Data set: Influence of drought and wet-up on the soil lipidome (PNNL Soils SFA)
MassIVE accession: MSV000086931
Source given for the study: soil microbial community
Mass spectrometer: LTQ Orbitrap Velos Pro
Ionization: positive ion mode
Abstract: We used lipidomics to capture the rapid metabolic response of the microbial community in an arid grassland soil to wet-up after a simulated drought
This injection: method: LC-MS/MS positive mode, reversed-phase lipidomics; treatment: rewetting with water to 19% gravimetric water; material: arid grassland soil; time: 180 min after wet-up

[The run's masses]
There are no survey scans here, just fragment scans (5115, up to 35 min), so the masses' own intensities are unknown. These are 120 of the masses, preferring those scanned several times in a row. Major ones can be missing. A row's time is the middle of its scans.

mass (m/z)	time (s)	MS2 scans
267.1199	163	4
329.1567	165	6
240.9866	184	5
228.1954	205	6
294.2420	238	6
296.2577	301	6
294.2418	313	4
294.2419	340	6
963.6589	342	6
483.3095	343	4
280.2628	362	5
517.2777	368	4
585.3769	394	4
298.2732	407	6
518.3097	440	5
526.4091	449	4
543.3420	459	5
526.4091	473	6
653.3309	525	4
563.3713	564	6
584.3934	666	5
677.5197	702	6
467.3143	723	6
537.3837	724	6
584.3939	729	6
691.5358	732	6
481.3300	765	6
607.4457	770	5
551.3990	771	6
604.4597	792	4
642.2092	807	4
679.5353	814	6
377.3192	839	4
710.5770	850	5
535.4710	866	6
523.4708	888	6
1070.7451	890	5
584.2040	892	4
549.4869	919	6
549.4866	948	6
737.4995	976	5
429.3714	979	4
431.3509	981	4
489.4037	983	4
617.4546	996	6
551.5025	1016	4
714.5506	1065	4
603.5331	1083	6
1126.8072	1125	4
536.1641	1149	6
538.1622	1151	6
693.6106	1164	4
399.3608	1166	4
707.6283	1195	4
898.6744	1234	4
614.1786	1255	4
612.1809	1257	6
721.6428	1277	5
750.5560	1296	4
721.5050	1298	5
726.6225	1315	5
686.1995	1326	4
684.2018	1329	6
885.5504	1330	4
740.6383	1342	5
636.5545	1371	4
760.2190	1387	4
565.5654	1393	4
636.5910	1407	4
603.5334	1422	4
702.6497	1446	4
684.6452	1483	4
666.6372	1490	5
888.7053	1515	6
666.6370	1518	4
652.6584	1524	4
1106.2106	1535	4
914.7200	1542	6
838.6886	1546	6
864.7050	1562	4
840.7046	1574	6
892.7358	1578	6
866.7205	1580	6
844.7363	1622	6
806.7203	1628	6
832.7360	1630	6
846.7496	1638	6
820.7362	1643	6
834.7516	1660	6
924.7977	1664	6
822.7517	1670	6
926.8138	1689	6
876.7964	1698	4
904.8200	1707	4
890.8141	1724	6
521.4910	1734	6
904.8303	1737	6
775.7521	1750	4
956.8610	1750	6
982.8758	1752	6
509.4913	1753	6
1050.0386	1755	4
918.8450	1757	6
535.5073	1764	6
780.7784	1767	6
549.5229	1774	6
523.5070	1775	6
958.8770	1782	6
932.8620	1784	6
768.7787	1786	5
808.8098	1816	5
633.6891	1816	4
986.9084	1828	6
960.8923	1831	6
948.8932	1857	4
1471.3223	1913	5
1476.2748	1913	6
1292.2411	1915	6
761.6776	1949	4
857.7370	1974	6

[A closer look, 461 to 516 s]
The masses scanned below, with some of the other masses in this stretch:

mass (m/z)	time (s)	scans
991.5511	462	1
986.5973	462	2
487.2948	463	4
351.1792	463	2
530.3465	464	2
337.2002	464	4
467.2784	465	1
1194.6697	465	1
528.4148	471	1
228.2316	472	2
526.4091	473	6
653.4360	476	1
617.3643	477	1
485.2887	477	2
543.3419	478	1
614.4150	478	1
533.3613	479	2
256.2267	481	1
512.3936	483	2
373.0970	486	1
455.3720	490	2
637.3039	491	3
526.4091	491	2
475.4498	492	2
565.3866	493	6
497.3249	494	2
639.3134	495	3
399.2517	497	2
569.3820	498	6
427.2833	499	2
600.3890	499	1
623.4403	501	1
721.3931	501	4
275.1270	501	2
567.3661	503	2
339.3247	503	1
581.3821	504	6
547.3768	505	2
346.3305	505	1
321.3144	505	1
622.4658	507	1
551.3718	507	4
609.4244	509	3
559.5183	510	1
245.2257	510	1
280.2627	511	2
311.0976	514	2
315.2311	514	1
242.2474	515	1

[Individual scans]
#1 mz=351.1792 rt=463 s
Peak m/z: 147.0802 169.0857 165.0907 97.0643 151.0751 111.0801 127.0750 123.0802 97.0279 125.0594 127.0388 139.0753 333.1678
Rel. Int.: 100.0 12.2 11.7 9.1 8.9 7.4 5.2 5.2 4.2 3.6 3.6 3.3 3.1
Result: The ion is C19H27O6+.
Assigned peaks: 169.0857 = C9H13O3+ | 165.0907 = C10H13O2+ | 151.0751 = C9H11O2+ | 147.0802 = C10H11O+ | 127.0750 = C7H11O2+ | 123.0802 = C8H11O+ | 111.0801 = C7H11O+ | 97.0643 = C6H9O+ | 97.0279 = C5H5O2+

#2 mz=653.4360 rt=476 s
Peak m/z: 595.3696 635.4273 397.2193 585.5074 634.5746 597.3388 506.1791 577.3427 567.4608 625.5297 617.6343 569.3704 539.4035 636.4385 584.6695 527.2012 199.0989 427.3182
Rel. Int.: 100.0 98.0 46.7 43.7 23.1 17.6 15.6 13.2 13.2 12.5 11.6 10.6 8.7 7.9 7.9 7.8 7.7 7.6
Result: Losses from the precursor: H2O to 635.4273. Tentative formulas, best first: C35H61N2O9+ 0.36. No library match.

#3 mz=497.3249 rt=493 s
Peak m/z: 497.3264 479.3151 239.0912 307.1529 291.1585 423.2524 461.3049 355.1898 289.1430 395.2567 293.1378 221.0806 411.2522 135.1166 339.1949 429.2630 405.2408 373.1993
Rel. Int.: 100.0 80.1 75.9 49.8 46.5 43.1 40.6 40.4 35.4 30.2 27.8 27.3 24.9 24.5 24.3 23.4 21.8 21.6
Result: The ion is C31H45O5+.
Assigned peaks: 497.3264 = precursor | 479.3151 = C31H43O4+ (H2O lost) | 461.3049 = C31H41O3+ (2 H2O lost) | 429.2630 = C26H37O5+ (C5H8 lost) | 423.2524 = C27H35O4+ (C4H10O lost) | 411.2522 = C26H35O4+ (C5H10O lost) | 395.2567 = C26H35O3+ | 373.1993 = C22H29O5+ | 355.1898 = C22H27O4+ | 339.1949 = C22H27O3+ | 307.1529 = C17H23O5+ | 293.1378 = C16H21O5+ | 291.1585 = C17H23O4+ | 289.1430 = C17H21O4+ | 239.0912 = C12H15O5+ | 221.0806 = C12H13O4+ | 135.1166 = C10H15+

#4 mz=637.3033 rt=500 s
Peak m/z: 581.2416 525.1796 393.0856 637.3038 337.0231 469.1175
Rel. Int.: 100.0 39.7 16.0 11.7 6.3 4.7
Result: Losses from the precursor: C4H8 to 581.2416. Tentative formulas, best first: C29H49O15+ 0.56; C28H46N4NaO11+ 0.12. If right, neutral C29H48O15, [M+H]+. If C29H49O15+: assigned ions: 581.2416 C25H41O15+, 525.1796 C21H33O15+, 469.1175 C17H25O15+, 393.0856 C11H21O15+. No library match.

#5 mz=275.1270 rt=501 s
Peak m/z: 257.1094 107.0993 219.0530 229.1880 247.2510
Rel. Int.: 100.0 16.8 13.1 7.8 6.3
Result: The ion is C16H19O4+. A better scan would help confirm this. Much of the strong signal is not assigned to this ion.

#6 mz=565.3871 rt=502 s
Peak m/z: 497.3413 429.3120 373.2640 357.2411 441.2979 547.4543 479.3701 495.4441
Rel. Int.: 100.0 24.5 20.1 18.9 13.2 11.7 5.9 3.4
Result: Tentative composition C36H53O5+. A better scan would help confirm this.
Assigned peaks: 497.3413 = C35H45O2+ | 441.2979 = C28H41O4+ | 357.2411 = C23H33O3+

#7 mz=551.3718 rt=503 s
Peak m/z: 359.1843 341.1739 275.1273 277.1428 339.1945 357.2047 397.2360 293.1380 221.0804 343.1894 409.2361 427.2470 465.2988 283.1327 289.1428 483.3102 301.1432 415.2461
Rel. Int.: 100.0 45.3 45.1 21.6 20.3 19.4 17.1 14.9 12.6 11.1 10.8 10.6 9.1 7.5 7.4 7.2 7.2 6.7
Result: Ion C35H51O5+, likely [M+H]+ of C35H50O5; structure open.
Assigned peaks: 483.3102 = C30H43O5+ (C5H8 lost) | 465.2988 = C30H41O4+ (C5H10O lost) | 427.2470 = C26H35O5+ | 415.2461 = C25H35O5+ | 409.2361 = C26H33O4+ | 397.2360 = C25H33O4+ | 359.1843 = C21H27O5+ | 357.2047 = C22H29O4+ | 343.1894 = C21H27O4+ | 341.1739 = C21H25O4+ | 339.1945 = C22H27O3+ | 301.1432 = C18H21O4+ | 293.1380 = C16H21O5+ | 289.1428 = C17H21O4+ | 283.1327 = C18H19O3+ | 277.1428 = C16H21O4+ | 275.1273 = C16H19O4+ | 221.0804 = C12H13O4+

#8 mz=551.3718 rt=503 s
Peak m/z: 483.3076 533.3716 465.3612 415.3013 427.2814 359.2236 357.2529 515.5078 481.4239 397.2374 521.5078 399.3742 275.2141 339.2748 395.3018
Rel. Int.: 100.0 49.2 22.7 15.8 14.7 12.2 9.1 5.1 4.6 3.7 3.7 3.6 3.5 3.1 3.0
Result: Tentative composition C35H51O5+. A better scan would help confirm this.
Assigned peaks: 483.3076 = C30H43O5+ (C5H8 lost) | 427.2814 = C27H39O4+

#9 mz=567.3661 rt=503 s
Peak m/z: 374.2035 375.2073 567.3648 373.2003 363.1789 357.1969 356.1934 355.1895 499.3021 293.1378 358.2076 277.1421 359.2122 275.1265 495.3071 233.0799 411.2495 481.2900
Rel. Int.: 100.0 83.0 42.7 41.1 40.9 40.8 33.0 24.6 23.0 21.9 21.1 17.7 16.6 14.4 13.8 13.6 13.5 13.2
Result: Ion C35H51O6+, likely [M+H]+ of C35H50O6; structure open.

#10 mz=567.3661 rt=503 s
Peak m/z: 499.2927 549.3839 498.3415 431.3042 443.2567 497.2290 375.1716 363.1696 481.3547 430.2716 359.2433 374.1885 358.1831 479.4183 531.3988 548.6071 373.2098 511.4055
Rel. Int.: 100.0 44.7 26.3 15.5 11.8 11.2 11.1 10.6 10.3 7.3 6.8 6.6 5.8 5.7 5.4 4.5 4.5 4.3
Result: Tentative composition C35H51O6+. A better scan would help confirm this. Much of the strong signal is not assigned to this ion.

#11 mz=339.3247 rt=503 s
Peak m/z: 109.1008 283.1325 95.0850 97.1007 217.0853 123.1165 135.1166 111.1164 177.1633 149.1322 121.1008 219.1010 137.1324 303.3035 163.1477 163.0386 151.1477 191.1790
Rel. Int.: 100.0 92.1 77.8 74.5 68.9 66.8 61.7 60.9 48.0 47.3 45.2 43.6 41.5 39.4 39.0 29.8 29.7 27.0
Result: Ion C22H43O2+, likely [M+H]+ of C22H42O2; structure open.
Assigned peaks: 303.3035 = C22H39+ (2 H2O lost) | 177.1633 = C13H21+ | 163.1477 = C12H19+ | 151.1477 = C11H19+ | 149.1322 = C11H17+ | 137.1324 = C10H17+ | 135.1166 = C10H15+ | 123.1165 = C9H15+ | 121.1008 = C9H13+ | 111.1164 = C8H15+ | 109.1008 = C8H13+ | 97.1007 = C7H13+ | 95.0850 = C7H11+

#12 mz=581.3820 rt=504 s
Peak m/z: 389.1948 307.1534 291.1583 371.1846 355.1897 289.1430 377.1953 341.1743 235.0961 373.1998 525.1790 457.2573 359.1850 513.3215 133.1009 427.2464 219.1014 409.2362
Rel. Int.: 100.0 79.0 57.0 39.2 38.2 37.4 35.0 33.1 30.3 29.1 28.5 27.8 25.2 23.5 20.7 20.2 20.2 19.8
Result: Tentative composition C36H53O6+.
Assigned peaks: 513.3215 = C31H45O6+ (C5H8 lost) | 457.2573 = C27H37O6+ | 427.2464 = C26H35O5+ | 409.2362 = C26H33O4+ | 389.1948 = C22H29O6+ | 377.1953 = C21H29O6+ | 373.1998 = C22H29O5+ | 371.1846 = C22H27O5+ | 359.1850 = C21H27O5+ | 355.1897 = C22H27O4+ | 341.1743 = C21H25O4+ | 307.1534 = C17H23O5+ | 291.1583 = C17H23O4+ | 289.1430 = C17H21O4+ | 235.0961 = C13H15O4+ | 219.1014 = C13H15O3+ | 133.1009 = C10H13+

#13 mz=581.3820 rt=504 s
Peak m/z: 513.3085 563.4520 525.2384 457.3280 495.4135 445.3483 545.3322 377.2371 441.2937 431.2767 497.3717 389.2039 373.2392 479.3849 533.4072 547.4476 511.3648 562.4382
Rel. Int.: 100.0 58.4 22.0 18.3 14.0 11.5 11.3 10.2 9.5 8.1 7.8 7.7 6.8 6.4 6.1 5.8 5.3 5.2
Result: Tentative composition C36H53O6+. A better scan would help confirm this. Much of the strong signal is not assigned to this ion.

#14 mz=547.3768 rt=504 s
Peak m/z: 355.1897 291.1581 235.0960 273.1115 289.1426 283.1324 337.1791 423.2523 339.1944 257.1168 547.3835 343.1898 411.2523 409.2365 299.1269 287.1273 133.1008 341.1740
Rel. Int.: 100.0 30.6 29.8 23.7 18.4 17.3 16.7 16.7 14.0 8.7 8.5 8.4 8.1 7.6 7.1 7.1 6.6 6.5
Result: Tentative composition C36H51O4+. Another ion of the same compound would help confirm this.
Assigned peaks: 423.2523 = C27H35O4+ | 411.2523 = C26H35O4+ | 409.2365 = C26H33O4+ | 355.1897 = C22H27O4+ | 343.1898 = C21H27O4+ | 341.1740 = C21H25O4+ | 339.1944 = C22H27O3+ | 337.1791 = C22H25O3+ | 299.1269 = C18H19O4+ | 291.1581 = C17H23O4+ | 289.1426 = C17H21O4+ | 287.1273 = C17H19O4+ | 283.1324 = C18H19O3+ | 273.1115 = C16H17O4+ | 257.1168 = C16H17O3+ | 235.0960 = C13H15O4+ | 133.1008 = C10H13+

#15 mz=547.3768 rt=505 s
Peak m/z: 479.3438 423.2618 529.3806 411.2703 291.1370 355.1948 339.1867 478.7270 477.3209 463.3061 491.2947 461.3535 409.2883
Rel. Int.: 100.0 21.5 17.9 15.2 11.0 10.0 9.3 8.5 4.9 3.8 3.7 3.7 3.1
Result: Tentative composition C36H51O4+. Another ion of the same compound would help confirm this. Much of the strong signal is not assigned to this ion.

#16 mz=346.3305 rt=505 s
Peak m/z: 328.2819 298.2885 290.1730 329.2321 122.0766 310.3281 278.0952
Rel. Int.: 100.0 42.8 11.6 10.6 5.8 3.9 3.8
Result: Tentative composition C20H44NO3+. A better scan would help confirm this. Much of the strong signal is not assigned to this ion.

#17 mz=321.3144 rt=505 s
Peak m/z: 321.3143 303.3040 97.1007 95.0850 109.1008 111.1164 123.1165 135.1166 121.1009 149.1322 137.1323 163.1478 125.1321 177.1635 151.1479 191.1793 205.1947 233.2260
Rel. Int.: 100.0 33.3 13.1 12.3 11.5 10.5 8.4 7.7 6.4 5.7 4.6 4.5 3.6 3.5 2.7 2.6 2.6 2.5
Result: Comes out with scan 11, and together they fit one molecule, C22H42O2, as [M+H]+ there and [M+H-H2O]+ here. That would make the ion C22H41O+.
Assigned peaks: 321.3143 = precursor | 303.3040 = C22H39+ (H2O lost) | 233.2260 = C17H29+ (C5H12O lost) | 205.1947 = C15H25+ | 191.1793 = C14H23+ | 177.1635 = C13H21+ | 163.1478 = C12H19+ | 151.1479 = C11H19+ | 149.1322 = C11H17+ | 137.1323 = C10H17+ | 135.1166 = C10H15+ | 125.1321 = C9H17+ | 123.1165 = C9H15+ | 121.1009 = C9H13+ | 111.1164 = C8H15+ | 109.1008 = C8H13+ | 97.1007 = C7H13+ | 95.0850 = C7H11+

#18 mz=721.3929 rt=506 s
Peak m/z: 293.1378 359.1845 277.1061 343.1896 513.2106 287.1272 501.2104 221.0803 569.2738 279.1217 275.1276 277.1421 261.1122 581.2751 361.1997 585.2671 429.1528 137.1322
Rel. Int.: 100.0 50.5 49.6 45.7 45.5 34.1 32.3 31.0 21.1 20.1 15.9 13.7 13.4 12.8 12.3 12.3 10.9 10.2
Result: Tentative formulas, best first: C42H57O10+ 0.82. If right, neutral C42H56O10, [M+H]+. If C42H57O10+: fragments: 585.2671 C32H41O10+, 581.2751 C33H41O9+, 569.2738 C32H41O9+, 513.2106 C28H33O9+, 501.2104 C27H33O9+, 429.1528 C23H25O8+, 361.1997 C21H29O5+, 359.1845 C21H27O5+, 343.1896 C21H27O4+, 293.1378 C16H21O5+, 287.1272 C17H19O4+, 279.1217 C15H19O5+, 277.1421 C16H21O4+, 277.1061 C15H17O5+, 275.1276 C16H19O4+, 261.1122 C15H17O4+, 221.0803 C12H13O4+, 137.1322 C10H17+. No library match.

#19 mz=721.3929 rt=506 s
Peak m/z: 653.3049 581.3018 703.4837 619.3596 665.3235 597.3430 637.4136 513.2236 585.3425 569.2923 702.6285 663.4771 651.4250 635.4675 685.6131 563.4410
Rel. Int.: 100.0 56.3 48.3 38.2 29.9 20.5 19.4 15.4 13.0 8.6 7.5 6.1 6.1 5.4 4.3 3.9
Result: Tentative composition C43H53N4O6+. A better scan would help confirm this. Much of the strong signal is not assigned to this ion.

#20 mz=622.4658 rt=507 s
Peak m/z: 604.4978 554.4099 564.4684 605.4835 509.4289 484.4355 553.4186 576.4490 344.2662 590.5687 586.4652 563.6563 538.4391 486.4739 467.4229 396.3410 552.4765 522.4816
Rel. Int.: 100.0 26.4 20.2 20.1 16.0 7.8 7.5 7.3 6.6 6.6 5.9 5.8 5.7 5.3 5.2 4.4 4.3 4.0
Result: Tentative composition C36H64NO7+. A better scan would help confirm this.

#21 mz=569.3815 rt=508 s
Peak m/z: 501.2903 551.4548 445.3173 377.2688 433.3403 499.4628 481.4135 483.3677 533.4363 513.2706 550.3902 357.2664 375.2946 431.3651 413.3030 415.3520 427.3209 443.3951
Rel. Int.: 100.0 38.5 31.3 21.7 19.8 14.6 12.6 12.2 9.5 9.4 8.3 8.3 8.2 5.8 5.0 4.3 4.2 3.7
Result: The ion is C35H53O6+. A better scan would help confirm this. Much of the strong signal is not assigned to this ion.

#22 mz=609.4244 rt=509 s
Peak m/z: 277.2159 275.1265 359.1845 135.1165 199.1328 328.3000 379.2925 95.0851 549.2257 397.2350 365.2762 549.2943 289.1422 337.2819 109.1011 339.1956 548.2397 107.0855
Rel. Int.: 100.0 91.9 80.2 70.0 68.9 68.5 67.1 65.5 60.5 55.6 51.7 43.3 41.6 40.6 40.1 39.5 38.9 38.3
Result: Tentative composition C37H57N2O5+.
Assigned peaks: 397.2350 = C25H33O4+ | 359.1845 = C21H27O5+ | 339.1956 = C22H27O3+ | 328.3000 = C23H38N+ | 289.1422 = C17H21O4+ | 277.2159 = C18H29O2+ | 275.1265 = C16H19O4+ | 199.1328 = C11H19O3+ | 135.1165 = C10H15+ | 109.1011 = C8H13+ | 107.0855 = C8H11+ | 95.0851 = C7H11+

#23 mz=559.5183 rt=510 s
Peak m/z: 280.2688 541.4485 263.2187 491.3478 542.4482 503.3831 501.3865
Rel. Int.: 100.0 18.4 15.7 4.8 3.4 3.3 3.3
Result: Tentative composition C36H67N2O2+. Much of the strong signal is not assigned to this ion.

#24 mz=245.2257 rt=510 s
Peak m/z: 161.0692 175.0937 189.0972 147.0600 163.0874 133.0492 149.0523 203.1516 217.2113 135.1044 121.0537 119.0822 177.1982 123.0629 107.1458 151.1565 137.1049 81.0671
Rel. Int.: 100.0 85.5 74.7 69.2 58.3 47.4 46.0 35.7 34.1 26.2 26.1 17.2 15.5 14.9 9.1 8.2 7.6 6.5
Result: The ion is C18H29+. A better scan would help confirm this. Much of the strong signal is not assigned to this ion.

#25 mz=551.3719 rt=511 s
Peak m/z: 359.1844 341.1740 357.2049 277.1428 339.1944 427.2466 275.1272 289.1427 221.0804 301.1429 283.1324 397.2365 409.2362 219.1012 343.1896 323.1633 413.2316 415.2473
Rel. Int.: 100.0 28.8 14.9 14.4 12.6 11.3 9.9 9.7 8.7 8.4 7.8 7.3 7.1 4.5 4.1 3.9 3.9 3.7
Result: Ion C35H51O5+, likely [M+H]+ of C35H50O5; structure open.
Assigned peaks: 427.2466 = C26H35O5+ | 409.2362 = C26H33O4+ | 397.2365 = C25H33O4+ | 359.1844 = C21H27O5+ | 357.2049 = C22H29O4+ | 343.1896 = C21H27O4+ | 341.1740 = C21H25O4+ | 339.1944 = C22H27O3+ | 301.1429 = C18H21O4+ | 289.1427 = C17H21O4+ | 283.1324 = C18H19O3+ | 277.1428 = C16H21O4+ | 275.1272 = C16H19O4+ | 221.0804 = C12H13O4+ | 219.1012 = C13H15O3+

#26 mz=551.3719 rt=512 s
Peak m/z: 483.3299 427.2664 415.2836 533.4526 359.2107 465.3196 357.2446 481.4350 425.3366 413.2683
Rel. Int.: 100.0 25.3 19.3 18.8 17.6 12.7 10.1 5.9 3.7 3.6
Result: Tentative composition C35H51O5+. A better scan would help confirm this.

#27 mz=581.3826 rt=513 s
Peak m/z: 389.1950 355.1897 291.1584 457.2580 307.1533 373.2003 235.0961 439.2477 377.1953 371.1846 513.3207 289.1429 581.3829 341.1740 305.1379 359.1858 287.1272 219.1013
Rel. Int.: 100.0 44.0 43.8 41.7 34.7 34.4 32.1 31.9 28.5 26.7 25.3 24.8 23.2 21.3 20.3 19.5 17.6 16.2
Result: Tentative composition C36H53O6+.
Assigned peaks: 581.3829 = precursor | 513.3207 = C31H45O6+ (C5H8 lost) | 457.2580 = C27H37O6+ | 439.2477 = C27H35O5+ | 389.1950 = C22H29O6+ | 377.1953 = C21H29O6+ | 373.2003 = C22H29O5+ | 371.1846 = C22H27O5+ | 359.1858 = C21H27O5+ | 355.1897 = C22H27O4+ | 341.1740 = C21H25O4+ | 307.1533 = C17H23O5+ | 305.1379 = C17H21O5+ | 291.1584 = C17H23O4+ | 289.1429 = C17H21O4+ | 287.1272 = C17H19O4+ | 235.0961 = C13H15O4+ | 219.1013 = C13H15O3+

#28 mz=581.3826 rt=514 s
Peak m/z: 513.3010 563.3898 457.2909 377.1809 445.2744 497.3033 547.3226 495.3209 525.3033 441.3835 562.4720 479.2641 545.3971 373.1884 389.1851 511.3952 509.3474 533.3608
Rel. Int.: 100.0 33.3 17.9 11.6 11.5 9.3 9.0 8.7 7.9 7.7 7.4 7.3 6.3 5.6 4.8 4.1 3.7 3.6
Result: Tentative composition C36H53O6+. A better scan would help confirm this. Much of the strong signal is not assigned to this ion.

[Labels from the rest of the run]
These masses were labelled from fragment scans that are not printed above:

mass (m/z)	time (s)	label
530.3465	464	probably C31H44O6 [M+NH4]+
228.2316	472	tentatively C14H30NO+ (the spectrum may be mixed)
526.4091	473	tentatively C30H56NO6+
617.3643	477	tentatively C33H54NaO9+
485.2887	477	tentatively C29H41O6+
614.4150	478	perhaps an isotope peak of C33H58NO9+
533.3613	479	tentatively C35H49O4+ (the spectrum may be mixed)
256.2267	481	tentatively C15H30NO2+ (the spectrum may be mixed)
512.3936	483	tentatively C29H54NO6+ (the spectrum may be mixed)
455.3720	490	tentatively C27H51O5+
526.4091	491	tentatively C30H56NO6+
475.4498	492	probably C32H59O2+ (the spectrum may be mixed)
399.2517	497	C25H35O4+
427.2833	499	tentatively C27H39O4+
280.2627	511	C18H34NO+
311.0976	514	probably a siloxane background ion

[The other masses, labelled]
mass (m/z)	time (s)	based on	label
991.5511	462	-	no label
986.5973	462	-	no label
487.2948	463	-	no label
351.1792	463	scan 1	C19H27O6+
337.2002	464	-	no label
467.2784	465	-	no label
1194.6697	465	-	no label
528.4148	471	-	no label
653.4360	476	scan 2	no label
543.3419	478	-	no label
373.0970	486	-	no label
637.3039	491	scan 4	no label
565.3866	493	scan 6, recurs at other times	tentatively C36H53O5+ (perhaps background, or a peak's tail)
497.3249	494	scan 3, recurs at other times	C31H45O5+ (perhaps background, or a peak's tail)
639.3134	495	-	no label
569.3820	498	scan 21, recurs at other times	probably C35H53O6+ (the spectrum may be mixed) (perhaps background, or a peak's tail)
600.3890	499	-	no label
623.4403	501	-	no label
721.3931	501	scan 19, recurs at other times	tentatively C43H53N4O6+ (the spectrum may be mixed) (perhaps background, or a peak's tail)
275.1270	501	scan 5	probably C16H19O4+ (the spectrum may be mixed)
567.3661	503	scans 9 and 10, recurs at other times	probably C35H50O6 [M+H]+ (perhaps background, or a peak's tail)
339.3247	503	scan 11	probably C22H42O2 [M+H]+
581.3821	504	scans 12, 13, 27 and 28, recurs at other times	tentatively C36H53O6+ (perhaps background, or a peak's tail)
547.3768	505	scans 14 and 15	tentatively C36H51O4+
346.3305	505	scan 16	tentatively C20H44NO3+ (the spectrum may be mixed)
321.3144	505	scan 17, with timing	probably [M+H-H2O]+ of the molecule that gives 339.3247 (C22H42O2)
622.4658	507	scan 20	tentatively C36H64NO7+
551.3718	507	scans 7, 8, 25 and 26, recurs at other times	probably C35H50O5 [M+H]+ (perhaps background, or a peak's tail)
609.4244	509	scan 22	tentatively C37H57N2O5+
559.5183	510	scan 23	tentatively C36H67N2O2+ (the spectrum may be mixed)
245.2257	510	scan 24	probably C18H29+ (the spectrum may be mixed)
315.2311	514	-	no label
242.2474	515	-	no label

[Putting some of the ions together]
- At 503 s, 2 masses probably come from one molecule, C22H42O2: 339.3247 [M+H]+ and 321.3144 [M+H-H2O]+.